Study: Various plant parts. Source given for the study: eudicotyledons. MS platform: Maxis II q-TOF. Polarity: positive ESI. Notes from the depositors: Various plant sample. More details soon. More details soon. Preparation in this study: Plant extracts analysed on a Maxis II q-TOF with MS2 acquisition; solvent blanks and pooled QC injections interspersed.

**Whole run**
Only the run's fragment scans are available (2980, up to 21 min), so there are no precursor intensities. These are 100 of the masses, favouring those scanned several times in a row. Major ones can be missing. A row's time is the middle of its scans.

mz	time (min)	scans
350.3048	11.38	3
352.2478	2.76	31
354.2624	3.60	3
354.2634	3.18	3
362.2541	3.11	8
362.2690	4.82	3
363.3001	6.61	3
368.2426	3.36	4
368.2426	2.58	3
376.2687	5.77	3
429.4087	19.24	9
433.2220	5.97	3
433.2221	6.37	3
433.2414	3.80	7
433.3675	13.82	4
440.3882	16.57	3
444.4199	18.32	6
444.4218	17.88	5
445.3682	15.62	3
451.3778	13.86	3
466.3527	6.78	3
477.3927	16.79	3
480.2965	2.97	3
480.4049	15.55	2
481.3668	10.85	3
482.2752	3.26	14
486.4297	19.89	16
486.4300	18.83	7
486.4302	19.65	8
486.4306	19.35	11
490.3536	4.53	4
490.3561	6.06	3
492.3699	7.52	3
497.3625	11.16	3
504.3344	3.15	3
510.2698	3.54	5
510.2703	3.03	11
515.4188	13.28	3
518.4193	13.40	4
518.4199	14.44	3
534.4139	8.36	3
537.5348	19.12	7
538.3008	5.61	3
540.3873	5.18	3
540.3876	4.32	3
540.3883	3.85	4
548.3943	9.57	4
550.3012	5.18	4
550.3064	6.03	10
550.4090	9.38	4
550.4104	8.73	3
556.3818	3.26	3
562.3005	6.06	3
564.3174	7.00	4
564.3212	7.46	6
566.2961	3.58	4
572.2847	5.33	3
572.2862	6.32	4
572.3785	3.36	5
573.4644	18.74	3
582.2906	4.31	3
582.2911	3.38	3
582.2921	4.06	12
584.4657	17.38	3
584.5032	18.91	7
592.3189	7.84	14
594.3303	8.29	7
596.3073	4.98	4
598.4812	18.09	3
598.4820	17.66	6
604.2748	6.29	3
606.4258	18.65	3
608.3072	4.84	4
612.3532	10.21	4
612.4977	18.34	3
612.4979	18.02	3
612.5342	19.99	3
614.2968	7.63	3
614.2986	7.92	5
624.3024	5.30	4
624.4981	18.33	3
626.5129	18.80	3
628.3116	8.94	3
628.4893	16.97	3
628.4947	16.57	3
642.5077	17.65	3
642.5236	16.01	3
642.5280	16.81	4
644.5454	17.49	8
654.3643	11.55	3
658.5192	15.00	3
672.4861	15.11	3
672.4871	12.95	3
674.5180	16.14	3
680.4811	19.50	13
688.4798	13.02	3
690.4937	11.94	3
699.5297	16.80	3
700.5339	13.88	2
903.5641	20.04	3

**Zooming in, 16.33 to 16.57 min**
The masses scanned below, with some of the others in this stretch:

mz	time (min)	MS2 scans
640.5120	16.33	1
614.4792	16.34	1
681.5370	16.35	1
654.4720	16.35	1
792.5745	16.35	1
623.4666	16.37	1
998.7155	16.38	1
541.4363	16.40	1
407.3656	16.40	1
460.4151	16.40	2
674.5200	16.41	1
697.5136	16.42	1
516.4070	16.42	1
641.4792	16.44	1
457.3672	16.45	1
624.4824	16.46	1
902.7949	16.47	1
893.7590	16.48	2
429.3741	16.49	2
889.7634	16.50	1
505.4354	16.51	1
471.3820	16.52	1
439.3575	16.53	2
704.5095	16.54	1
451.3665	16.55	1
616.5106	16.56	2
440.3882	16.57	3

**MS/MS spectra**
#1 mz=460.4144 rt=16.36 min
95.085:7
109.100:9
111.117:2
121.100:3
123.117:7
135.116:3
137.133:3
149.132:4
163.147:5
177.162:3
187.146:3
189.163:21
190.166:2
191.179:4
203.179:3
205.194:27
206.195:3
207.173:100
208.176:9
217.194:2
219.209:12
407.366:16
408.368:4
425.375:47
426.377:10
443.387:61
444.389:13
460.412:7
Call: Composition C30H54NO2+; not identified further. Estimated probability 0.99.
Peak assignments:
  m/z 95.085 C7H11+
  m/z 109.100 C8H13+
  m/z 205.194 C15H25+
  m/z 207.173 C14H23O+
  m/z 219.209 C16H27+
  m/z 407.366 C30H47+
  m/z 425.375 C30H49O+
  m/z 443.387 C30H51O2+
  m/z 460.412 C30H54NO2+ precursor

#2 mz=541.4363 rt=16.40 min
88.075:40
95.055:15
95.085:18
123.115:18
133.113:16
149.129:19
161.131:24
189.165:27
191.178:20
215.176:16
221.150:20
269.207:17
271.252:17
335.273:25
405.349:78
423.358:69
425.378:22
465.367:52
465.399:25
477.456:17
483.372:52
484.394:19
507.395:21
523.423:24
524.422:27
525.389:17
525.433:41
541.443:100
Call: Losses from the precursor: H2O to 523.423. Small ions: 88.075 C4H10NO+.

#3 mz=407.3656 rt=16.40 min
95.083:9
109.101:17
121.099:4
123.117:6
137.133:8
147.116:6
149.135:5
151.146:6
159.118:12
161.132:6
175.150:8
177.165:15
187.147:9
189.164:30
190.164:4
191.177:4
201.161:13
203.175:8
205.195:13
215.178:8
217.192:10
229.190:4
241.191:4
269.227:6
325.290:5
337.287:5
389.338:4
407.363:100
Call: Composition C30H47+; not identified further. May be an in-source fragment. Estimated probability 0.97.
Peak assignments:
  m/z 109.101 C8H13+
  m/z 137.133 C10H17+
  m/z 147.116 C11H15+
  m/z 151.146 C11H19+
  m/z 159.118 C12H15+
  m/z 177.165 C13H21+
  m/z 187.147 C14H19+
  m/z 201.161 C15H21+
  m/z 205.195 C15H25+
  m/z 215.178 C16H23+
  m/z 269.227 C20H29+
  m/z 325.290 C24H37+
  m/z 337.287 C25H37+
  m/z 407.363 C30H47+ precursor

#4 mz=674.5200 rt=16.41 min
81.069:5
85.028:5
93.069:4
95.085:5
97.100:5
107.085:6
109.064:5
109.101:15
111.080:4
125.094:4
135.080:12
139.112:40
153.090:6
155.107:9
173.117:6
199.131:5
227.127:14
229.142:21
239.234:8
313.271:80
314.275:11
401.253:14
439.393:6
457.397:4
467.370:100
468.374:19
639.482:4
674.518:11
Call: Ion C37H72NO9+, likely [M+NH4]+ of C37H68O9; structure open. Estimated probability 0.97. Class: Glycerolipids.
Peak assignments:
  m/z 81.069 C6H9+
  m/z 85.028 C4H5O2+
  m/z 93.069 C7H9+
  m/z 95.085 C7H11+
  m/z 97.100 C7H13+
  m/z 107.085 C8H11+
  m/z 109.064 C7H9O+
  m/z 109.101 C8H13+
  m/z 135.080 C9H11O+
  m/z 139.112 C9H15O+
  m/z 153.090 C9H13O2+
  m/z 155.107 C9H15O2+
  m/z 173.117 C9H17O3+
  m/z 199.131 C11H19O3+
  m/z 227.127 C12H19O4+
  m/z 229.142 C12H21O4+
  m/z 239.234 C16H31O+
  m/z 313.271 C19H37O3+
  m/z 401.253 C21H37O7+
  m/z 467.370 C28H51O5+
  m/z 639.482 C37H67O8+
  m/z 674.518 C37H72NO9+ precursor

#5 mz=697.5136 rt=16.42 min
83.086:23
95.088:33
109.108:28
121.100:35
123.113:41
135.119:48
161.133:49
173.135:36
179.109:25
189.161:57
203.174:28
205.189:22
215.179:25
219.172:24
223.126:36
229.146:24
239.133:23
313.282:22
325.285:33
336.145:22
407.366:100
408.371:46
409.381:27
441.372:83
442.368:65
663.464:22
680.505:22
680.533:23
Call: Ion formula probably C42H69N2O6+. This ion alone may not settle the call. Estimated probability 0.71.
Peak assignments:
  m/z 83.086 C6H11+
  m/z 205.189 C10H25N2O2+
  m/z 215.179 C16H23+
  m/z 313.282 C18H37N2O2+
  m/z 336.145 C17H22NO6+
  m/z 442.368 C29H48NO2+
  m/z 663.464 C41H63N2O5+

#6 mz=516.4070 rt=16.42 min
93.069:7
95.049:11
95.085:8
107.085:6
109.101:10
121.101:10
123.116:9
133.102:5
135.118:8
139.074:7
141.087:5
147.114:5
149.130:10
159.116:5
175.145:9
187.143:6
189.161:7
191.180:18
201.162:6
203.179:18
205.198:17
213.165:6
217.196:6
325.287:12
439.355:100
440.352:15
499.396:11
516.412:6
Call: Ion C32H54NO4+, likely [M+NH4]+ of C32H50O4; structure open. Estimated probability 0.94. Class: Prenol lipids.
Peak assignments:
  m/z 93.069 C7H9+
  m/z 95.049 C6H7O+
  m/z 95.085 C7H11+
  m/z 107.085 C8H11+
  m/z 109.101 C8H13+
  m/z 133.102 C10H13+
  m/z 139.074 C8H11O2+
  m/z 159.116 C12H15+
  m/z 201.162 C15H21+
  m/z 213.165 C16H21+
  m/z 217.196 C16H25+
  m/z 325.287 C24H37+
  m/z 439.355 C30H47O2+
  m/z 440.352 C29H46NO2+

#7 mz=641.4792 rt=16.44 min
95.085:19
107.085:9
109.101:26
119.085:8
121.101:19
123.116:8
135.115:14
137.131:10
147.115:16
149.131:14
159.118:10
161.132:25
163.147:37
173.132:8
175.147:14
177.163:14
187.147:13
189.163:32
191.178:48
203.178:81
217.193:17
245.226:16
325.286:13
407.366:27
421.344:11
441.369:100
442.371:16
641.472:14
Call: Ion formula probably C40H65O6+. Estimated probability 0.79.
Peak assignments:
  m/z 95.085 C7H11+
  m/z 107.085 C8H11+
  m/z 109.101 C8H13+
  m/z 119.085 C9H11+
  m/z 137.131 C10H17+
  m/z 147.115 C11H15+
  m/z 159.118 C12H15+
  m/z 173.132 C13H17+
  m/z 175.147 C13H19+
  m/z 177.163 C13H21+
  m/z 187.147 C14H19+
  m/z 217.193 C16H25+
  m/z 245.226 C18H29+
  m/z 325.286 C24H37+
  m/z 407.366 C30H47+
  m/z 421.344 C30H45O+
  m/z 441.369 C30H49O2+
  m/z 641.472 C40H65O6+ precursor

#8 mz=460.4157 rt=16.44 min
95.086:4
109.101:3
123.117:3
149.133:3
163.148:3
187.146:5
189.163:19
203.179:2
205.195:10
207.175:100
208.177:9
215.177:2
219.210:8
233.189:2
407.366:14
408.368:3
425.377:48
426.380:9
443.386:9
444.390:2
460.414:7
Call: Ion C30H54NO2+, likely [M+NH4]+ of C30H50O2; structure open. Estimated probability 0.99.
Peak assignments:
  m/z 187.146 C14H19+
  m/z 205.195 C15H25+
  m/z 207.175 C14H23O+
  m/z 219.210 C16H27+
  m/z 407.366 C30H47+
  m/z 425.377 C30H49O+
  m/z 443.386 C30H51O2+
  m/z 460.414 C30H54NO2+ precursor

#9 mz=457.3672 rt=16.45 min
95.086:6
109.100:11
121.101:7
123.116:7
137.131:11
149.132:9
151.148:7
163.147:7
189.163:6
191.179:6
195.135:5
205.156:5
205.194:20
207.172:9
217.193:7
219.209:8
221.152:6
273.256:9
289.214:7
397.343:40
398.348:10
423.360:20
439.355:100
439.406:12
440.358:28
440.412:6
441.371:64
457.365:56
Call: Ion formula probably C30H49O3+. This ion alone may not settle the call. Estimated probability 0.75.
Peak assignments:
  m/z 95.086 C7H11+
  m/z 109.100 C8H13+
  m/z 137.131 C10H17+
  m/z 151.148 C11H19+
  m/z 205.156 C14H21O+
  m/z 205.194 C15H25+
  m/z 207.172 C14H23O+
  m/z 217.193 C16H25+
  m/z 219.209 C16H27+
  m/z 221.152 C14H21O2+
  m/z 273.256 C20H33+
  m/z 289.214 C19H29O2+
  m/z 397.343 C28H45O+
  m/z 439.355 C30H47O2+
  m/z 457.365 C30H49O3+ precursor

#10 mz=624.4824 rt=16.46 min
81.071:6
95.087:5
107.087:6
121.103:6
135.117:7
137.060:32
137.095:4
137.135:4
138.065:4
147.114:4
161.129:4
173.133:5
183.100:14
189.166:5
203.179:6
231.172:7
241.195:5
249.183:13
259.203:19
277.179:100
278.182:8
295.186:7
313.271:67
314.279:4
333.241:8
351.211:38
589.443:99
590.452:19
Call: Losses from the precursor: H2O + NH3 to 589.443. Small ions: 95.087 C7H11+, 81.071 C6H9+. Formula candidates: C34H67NNaO7+ 0.08. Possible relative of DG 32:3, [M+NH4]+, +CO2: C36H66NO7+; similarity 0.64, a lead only.

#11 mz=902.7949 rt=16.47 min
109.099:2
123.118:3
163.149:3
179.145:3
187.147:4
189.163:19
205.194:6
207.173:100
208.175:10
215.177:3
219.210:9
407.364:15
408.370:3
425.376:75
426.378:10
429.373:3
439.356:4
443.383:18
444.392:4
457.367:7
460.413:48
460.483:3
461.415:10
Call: Ion C60H104NO4+, likely [2M+NH4]+ of C30H50O2; structure open. This ion alone may not settle the call. Estimated probability 0.92.
Peak assignments:
  m/z 187.147 C14H19+
  m/z 205.194 C15H25+
  m/z 207.173 C14H23O+
  m/z 219.210 C16H27+
  m/z 407.364 C30H47+
  m/z 425.376 C30H49O+
  m/z 439.356 C30H47O2+
  m/z 443.383 C30H51O2+
  m/z 457.367 C30H49O3+
  m/z 460.413 C30H54NO2+

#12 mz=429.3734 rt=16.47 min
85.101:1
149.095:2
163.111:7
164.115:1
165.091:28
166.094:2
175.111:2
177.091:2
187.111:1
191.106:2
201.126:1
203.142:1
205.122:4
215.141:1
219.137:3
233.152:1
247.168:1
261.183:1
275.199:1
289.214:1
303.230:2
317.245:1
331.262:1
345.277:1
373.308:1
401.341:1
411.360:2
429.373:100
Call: Composition C29H49O2+; not identified further. Estimated probability 0.98. Class: Prenol lipids.
Structure candidates for C29H48O2 [M+H]+, most likely first:
  Cc1c(C)c2c(c(C)c1O)CCC(C)(C=CCC(C)CCCC(C)CCCC(C)C)O2: 0.26
  something else: 0.74
Peak assignments:
  m/z 149.095 C10H13O+
  m/z 163.111 C11H15O+
  m/z 165.091 C10H13O2+
  m/z 175.111 C12H15O+
  m/z 177.091 C11H13O2+
  m/z 191.106 C12H15O2+
  m/z 205.122 C13H17O2+
  m/z 219.137 C14H19O2+
  m/z 233.152 C15H21O2+
  m/z 289.214 C19H29O2+
  m/z 303.230 C20H31O2+
  m/z 411.360 C29H47O+
  m/z 429.373 C29H49O2+ precursor

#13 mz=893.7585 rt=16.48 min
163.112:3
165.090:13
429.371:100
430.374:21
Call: Composition C58H101O6+; not identified further. Estimated probability 0.97.
Peak assignments:
  m/z 165.090 C10H13O2+
  m/z 429.371 C29H49O2+

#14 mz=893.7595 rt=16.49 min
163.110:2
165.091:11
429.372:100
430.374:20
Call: Composition C58H101O6+; not identified further. Estimated probability 0.97.
Peak assignments:
  m/z 165.091 C10H13O2+
  m/z 429.372 C29H49O2+

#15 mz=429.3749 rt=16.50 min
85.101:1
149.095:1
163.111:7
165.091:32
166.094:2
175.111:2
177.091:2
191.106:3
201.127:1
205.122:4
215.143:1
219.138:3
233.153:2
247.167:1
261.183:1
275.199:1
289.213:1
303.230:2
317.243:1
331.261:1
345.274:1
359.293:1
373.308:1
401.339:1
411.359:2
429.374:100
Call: Composition C29H49O2+; not identified further. Estimated probability 0.99.
Structure candidates, most likely first:
  Cc1c(C)c2c(c(C)c1O)C=CC(C)(CCCC(C)CCCC(C)CCCC(C)C)O2 as [M+H]+: 0.12
  Tocopherylquinone, CC1=C(C)C(=O)C(CCC(C)(O)CCCC(C)CCCC(C)CCCC(C)C)=C(C)C1=O as [M+H-H2O]+: 0.09
  Cc1c(C)c2c(c(C)c1O)CCC(C)(CCCC(C)CCCC(C)CCCC(C)(C)O)O2 as [M+H-H2O]+: 0.04
  13-hydroxy-alpha-tocopherol, Cc1c(C)c2c(c(C)c1O)CCC(C)(CCCC(C)CCCC(C)CCCC(C)CO)O2 as [M+H-H2O]+: 0.03
  something else: 0.72
Peak assignments:
  m/z 149.095 C10H13O+
  m/z 163.111 C11H15O+
  m/z 165.091 C10H13O2+
  m/z 175.111 C12H15O+
  m/z 177.091 C11H13O2+
  m/z 191.106 C12H15O2+
  m/z 205.122 C13H17O2+
  m/z 219.138 C14H19O2+
  m/z 233.153 C15H21O2+
  m/z 289.213 C19H29O2+
  m/z 303.230 C20H31O2+
  m/z 411.359 C29H47O+
  m/z 429.374 C29H49O2+ precursor

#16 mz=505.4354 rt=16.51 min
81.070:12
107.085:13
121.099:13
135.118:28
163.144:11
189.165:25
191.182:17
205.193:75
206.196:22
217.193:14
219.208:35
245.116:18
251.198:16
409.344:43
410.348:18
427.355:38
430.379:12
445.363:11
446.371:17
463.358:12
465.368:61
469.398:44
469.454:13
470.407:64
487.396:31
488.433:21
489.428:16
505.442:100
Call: Composition C31H57N2O3+; not identified further. This ion alone may not settle the call. Estimated probability 0.97.
Peak assignments:
  m/z 81.070 C6H9+
  m/z 107.085 C8H11+
  m/z 205.193 C15H25+
  m/z 217.193 C16H25+
  m/z 245.116 C15H17O3+
  m/z 251.198 C16H27O2+
  m/z 427.355 C29H47O2+
  m/z 445.363 C29H49O3+

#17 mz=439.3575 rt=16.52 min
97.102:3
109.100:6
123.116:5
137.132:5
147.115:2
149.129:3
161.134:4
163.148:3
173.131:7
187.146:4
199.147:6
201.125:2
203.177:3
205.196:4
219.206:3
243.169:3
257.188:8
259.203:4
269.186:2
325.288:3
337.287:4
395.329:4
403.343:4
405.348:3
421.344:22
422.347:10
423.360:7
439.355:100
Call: Ion formula probably C30H47O2+. Estimated probability 0.82.
Peak assignments:
  m/z 97.102 C7H13+
  m/z 109.100 C8H13+
  m/z 137.132 C10H17+
  m/z 147.115 C11H15+
  m/z 173.131 C13H17+
  m/z 187.146 C14H19+
  m/z 199.147 C15H19+
  m/z 201.125 C14H17O+
  m/z 205.196 C15H25+
  m/z 257.188 C18H25O+
  m/z 259.203 C18H27O+
  m/z 325.288 C24H37+
  m/z 337.287 C25H37+
  m/z 395.329 C28H43O+
  m/z 421.344 C30H45O+
  m/z 439.355 C30H47O2+ precursor

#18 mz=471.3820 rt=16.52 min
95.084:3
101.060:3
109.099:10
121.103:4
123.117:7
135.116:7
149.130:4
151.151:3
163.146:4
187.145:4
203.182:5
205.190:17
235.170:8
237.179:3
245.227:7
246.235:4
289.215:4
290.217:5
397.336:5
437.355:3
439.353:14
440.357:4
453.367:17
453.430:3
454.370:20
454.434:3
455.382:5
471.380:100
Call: Composition C31H51O3+; not identified further.

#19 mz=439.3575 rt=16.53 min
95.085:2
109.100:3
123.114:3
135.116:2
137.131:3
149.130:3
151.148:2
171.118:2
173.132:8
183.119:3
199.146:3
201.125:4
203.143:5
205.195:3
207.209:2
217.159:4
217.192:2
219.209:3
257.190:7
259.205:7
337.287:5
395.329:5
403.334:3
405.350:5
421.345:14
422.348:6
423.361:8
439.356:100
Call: Ion formula probably C30H47O2+. Estimated probability 0.88.
Peak assignments:
  m/z 95.085 C7H11+
  m/z 109.100 C8H13+
  m/z 137.131 C10H17+
  m/z 151.148 C11H19+
  m/z 171.118 C13H15+
  m/z 173.132 C13H17+
  m/z 183.119 C14H15+
  m/z 199.146 C15H19+
  m/z 201.125 C14H17O+
  m/z 203.143 C14H19O+
  m/z 205.195 C15H25+
  m/z 207.209 C15H27+
  m/z 217.159 C15H21O+
  m/z 217.192 C16H25+
  m/z 219.209 C16H27+
  m/z 257.190 C18H25O+
  m/z 259.205 C18H27O+
  m/z 337.287 C25H37+
  m/z 395.329 C28H43O+
  m/z 403.334 C30H43+
  m/z 421.345 C30H45O+
  m/z 439.356 C30H47O2+ precursor

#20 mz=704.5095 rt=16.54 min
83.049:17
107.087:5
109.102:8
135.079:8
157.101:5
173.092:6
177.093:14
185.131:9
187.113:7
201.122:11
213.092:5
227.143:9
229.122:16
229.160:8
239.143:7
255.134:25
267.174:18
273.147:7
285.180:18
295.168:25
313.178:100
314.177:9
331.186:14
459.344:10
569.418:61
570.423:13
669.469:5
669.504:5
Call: Ion formula probably C41H70NO8+. Estimated probability 0.57.
Peak assignments:
  m/z 83.049 C5H7O+
  m/z 107.087 C8H11+
  m/z 109.102 C8H13+
  m/z 135.079 C9H11O+
  m/z 157.101 C12H13+
  m/z 177.093 C11H13O2+
  m/z 185.131 C14H17+
  m/z 187.113 C13H15O+
  m/z 213.092 C14H13O2+
  m/z 227.143 C16H19O+
  m/z 229.122 C15H17O2+
  m/z 229.160 C16H21O+
  m/z 239.143 C17H19O+
  m/z 267.174 C19H23O+
  m/z 273.147 C17H21O3+
  m/z 295.168 C20H23O2+
  m/z 313.178 C20H25O3+
  m/z 331.186 C20H27O4+
  m/z 459.344 C29H47O4+
  m/z 569.418 C36H57O5+
  m/z 669.469 C41H65O7+

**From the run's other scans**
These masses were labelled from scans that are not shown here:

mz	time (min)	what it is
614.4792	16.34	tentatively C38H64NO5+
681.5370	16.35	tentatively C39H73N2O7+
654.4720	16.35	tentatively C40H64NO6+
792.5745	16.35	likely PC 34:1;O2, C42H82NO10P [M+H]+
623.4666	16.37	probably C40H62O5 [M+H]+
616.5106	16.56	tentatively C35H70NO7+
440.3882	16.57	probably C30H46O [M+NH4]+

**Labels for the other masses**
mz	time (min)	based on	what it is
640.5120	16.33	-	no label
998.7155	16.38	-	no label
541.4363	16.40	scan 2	no label
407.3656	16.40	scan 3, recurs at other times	C30H47+ (perhaps background, or a peak's tail)
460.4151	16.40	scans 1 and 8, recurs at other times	probably C30H50O2 [M+NH4]+ (perhaps background, or a peak's tail)
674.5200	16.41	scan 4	probably C37H68O9 [M+NH4]+
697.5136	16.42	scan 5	tentatively C42H69N2O6+
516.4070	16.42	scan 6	probably C32H50O4 [M+NH4]+
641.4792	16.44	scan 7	tentatively C40H65O6+
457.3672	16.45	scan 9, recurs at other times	tentatively C30H49O3+ (perhaps background, or a peak's tail)
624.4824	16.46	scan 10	no label
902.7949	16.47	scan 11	probably C30H50O2 [2M+NH4]+
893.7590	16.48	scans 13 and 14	C58H101O6+
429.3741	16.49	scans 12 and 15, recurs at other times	C29H49O2+ (perhaps background, or a peak's tail)
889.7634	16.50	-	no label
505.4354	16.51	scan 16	probably C31H57N2O3+
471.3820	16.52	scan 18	probably C31H51O3+
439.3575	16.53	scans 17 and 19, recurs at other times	tentatively C30H47O2+ (perhaps background, or a peak's tail)
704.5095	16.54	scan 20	tentatively C41H70NO8+
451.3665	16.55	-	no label